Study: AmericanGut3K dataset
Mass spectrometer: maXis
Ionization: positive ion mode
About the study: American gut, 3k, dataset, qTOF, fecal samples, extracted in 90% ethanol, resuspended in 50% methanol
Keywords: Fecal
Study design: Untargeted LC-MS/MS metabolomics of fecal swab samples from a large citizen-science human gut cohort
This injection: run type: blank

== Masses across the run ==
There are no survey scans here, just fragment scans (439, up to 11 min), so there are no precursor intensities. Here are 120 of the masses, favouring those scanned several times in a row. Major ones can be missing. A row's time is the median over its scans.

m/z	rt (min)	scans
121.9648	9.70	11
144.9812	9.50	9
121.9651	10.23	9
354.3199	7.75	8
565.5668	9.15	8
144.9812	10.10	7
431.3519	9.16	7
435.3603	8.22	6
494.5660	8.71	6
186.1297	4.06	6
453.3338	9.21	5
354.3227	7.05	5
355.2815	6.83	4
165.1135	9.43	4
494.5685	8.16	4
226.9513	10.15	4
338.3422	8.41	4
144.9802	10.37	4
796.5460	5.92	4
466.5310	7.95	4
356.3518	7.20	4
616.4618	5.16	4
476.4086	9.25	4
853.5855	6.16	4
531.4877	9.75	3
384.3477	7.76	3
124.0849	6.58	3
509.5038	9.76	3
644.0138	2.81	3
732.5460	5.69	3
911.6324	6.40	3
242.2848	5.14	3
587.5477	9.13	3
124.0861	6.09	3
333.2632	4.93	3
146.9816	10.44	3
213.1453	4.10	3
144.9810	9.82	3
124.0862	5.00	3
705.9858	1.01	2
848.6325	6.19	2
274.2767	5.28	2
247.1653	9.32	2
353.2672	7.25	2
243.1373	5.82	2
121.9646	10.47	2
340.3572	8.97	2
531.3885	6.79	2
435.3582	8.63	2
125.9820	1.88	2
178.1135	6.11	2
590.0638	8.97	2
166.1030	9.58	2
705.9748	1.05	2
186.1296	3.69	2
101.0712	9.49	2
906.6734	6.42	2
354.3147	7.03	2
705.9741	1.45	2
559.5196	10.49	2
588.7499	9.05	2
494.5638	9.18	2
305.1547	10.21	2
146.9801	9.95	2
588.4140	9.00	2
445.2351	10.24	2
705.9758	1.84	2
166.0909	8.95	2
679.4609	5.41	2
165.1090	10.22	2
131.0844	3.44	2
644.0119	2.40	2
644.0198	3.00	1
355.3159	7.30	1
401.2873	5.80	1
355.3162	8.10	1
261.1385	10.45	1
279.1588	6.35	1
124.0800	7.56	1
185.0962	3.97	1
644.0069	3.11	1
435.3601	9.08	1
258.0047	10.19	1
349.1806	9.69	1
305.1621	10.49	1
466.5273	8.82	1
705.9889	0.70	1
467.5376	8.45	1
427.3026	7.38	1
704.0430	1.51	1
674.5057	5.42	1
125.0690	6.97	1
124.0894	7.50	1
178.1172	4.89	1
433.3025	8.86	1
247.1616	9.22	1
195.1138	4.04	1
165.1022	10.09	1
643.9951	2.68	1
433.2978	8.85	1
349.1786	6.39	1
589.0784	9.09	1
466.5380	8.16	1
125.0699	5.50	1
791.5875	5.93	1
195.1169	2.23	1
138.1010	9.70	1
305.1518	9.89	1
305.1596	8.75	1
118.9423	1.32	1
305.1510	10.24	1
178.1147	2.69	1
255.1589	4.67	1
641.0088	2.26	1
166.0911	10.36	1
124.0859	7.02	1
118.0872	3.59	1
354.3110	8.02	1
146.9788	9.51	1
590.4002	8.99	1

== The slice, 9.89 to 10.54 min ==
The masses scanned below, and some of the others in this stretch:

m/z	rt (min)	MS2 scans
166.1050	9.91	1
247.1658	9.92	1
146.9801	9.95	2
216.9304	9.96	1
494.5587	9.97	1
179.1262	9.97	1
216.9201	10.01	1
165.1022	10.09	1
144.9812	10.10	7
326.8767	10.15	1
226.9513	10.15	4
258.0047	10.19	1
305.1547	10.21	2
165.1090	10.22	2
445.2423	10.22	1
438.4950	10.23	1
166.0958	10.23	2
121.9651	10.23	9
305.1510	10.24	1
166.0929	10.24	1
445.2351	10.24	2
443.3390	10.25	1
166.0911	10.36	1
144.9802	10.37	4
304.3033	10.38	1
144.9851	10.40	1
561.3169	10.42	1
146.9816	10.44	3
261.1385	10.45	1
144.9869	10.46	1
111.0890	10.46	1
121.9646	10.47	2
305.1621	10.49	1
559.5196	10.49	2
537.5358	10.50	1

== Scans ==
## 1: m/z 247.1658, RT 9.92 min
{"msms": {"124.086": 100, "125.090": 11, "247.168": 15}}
Composition C12H19N6+; not identified further. This scan alone may not settle the call. Estimated probability 0.93.
Assigned peaks: m/z 124.086 C6H10N3+; m/z 247.168 precursor

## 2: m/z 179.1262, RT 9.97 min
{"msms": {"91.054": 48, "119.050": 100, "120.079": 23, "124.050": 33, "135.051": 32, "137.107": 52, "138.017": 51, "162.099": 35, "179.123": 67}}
Tentative composition C11H16NO+. What was isolated is the M+1 isotope of that ion.

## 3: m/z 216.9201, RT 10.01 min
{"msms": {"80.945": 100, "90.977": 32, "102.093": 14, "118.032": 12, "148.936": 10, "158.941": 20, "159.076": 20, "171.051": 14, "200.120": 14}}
Reads as inorganic or metal-containing ion. This scan alone may not settle the call. Estimated probability 0.76.

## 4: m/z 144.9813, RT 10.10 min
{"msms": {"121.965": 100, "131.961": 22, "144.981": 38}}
Reads as inorganic or metal-containing ion. Estimated probability 0.80.

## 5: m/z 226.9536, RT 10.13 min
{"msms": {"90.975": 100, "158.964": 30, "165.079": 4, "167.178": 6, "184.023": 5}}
Reads as salt cluster ion. Estimated probability 0.97.

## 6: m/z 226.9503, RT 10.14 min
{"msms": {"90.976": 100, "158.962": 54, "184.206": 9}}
Reads as salt cluster ion. This scan alone may not settle the call. Estimated probability 0.95.

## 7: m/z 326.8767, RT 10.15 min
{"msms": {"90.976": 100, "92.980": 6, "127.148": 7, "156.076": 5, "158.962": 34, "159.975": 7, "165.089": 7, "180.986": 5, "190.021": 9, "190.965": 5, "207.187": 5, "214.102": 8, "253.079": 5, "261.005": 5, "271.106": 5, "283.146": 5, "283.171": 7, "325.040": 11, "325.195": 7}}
Reads as salt cluster ion (C2H4O4Cl2F3Na3K+). This scan alone may not settle the call. Estimated probability 0.95.

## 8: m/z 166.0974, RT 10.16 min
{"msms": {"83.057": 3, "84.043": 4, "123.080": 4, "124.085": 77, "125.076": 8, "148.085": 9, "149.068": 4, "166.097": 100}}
Composition C8H12N3O+; not identified further. This scan alone may not settle the call.

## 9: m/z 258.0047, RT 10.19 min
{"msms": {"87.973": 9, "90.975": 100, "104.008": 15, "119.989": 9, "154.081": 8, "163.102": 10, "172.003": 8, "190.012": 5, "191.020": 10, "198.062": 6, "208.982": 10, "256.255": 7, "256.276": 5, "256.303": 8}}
Reads as inorganic or metal-containing ion. Estimated probability 0.80.

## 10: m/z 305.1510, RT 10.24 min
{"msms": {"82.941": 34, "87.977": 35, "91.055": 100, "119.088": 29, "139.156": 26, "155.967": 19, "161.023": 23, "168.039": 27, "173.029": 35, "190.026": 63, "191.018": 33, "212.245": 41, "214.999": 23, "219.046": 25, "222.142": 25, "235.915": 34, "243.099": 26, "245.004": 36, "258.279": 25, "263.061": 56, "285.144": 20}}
Precursor loses HF to 285.144. Fragments with one fitting formula: 91.055 C7H7+.

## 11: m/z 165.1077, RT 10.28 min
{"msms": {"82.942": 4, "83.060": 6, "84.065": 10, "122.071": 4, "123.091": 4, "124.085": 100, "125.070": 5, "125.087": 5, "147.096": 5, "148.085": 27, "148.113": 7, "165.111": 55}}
Unassigned.

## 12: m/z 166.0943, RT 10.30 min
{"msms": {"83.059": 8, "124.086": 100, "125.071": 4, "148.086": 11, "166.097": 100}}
Fragments with one fitting formula: 124.086 C6H10N3+.

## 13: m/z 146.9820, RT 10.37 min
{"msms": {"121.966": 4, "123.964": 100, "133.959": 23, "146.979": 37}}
Reads as inorganic or metal-containing ion. Estimated probability 0.80.

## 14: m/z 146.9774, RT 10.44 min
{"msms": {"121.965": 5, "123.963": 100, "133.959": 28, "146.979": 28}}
Reads as inorganic or metal-containing ion. Estimated probability 0.80.

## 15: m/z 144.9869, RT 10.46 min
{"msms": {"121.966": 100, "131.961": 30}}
Reads as inorganic or metal-containing ion. Estimated probability 0.80.

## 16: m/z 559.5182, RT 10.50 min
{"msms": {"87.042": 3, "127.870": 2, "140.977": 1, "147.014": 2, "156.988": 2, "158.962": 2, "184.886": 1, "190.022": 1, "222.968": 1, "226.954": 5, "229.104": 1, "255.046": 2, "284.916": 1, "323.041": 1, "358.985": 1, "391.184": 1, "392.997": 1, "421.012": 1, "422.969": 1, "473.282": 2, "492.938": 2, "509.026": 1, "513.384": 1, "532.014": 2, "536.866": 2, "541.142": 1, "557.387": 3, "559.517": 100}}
Tentative composition C34H68N2NaO2+. This ion alone may not settle the call.

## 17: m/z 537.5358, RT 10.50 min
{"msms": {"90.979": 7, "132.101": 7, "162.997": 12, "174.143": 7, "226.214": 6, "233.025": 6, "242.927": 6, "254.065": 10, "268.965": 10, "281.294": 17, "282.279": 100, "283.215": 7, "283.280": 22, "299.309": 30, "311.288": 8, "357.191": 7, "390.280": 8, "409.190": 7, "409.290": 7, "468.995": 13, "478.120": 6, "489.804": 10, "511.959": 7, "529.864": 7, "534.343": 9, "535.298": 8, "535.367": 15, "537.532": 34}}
Ion C34H69N2O2+, likely [M+H]+ of C34H68N2O2; structure open. Estimated probability 0.79. Class: Fatty Acyls.
Assigned peaks: m/z 132.101 C6H14NO2+; m/z 281.294 C18H37N2+; m/z 282.279 C18H36NO+; m/z 537.532 precursor
Chance of each structure for C34H68N2O2 [M+H]+: N-[2-(hexadecanoylamino)ethyl]hexadecanamide, CCCCCCCCCCCCCCCC(=O)NCCNC(=O)CCCCCCCCCCCCCCC 0.38; 2-hexyl-N-[2-(2-hexyldecanoylamino)ethyl]decanamide, CCCCCCCCC(CCCCCC)C(=O)NCCNC(=O)C(CCCCCC)CCCCCCCC 0.04; none of these 0.58

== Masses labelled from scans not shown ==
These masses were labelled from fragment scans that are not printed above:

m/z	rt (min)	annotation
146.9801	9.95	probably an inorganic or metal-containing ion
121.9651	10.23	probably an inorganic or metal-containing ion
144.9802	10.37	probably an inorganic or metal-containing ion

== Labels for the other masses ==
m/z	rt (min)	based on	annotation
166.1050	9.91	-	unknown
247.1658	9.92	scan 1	probably C12H19N6+
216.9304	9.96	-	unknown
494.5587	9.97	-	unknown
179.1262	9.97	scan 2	perhaps an isotope peak of C11H16NO+
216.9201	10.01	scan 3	probably an inorganic or metal-containing ion
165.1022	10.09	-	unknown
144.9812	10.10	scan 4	probably an inorganic or metal-containing ion
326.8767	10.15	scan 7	probably a salt cluster ion
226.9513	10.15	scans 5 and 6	probably a salt cluster ion
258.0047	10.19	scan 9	probably an inorganic or metal-containing ion
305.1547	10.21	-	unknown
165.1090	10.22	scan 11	unknown
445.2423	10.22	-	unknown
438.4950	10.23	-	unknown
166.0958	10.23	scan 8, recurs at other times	probably C8H12N3O+ (perhaps background, or a peak's tail)
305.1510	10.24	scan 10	unknown
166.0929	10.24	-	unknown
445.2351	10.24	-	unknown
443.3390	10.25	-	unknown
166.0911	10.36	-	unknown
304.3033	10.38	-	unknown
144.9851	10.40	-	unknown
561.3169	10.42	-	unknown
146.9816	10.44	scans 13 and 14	probably an inorganic or metal-containing ion
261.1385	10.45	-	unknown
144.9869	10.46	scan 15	probably an inorganic or metal-containing ion
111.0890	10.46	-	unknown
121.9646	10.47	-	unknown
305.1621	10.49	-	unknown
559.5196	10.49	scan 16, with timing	probably [M+Na]+ of the molecule that gives 537.5358 (C34H68N2O2)
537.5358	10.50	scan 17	probably C34H68N2O2 [M+H]+

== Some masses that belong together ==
- At 10.50 min, 2 masses probably come from one molecule, C34H68N2O2: 537.5358 [M+H]+ and 559.5196 [M+Na]+.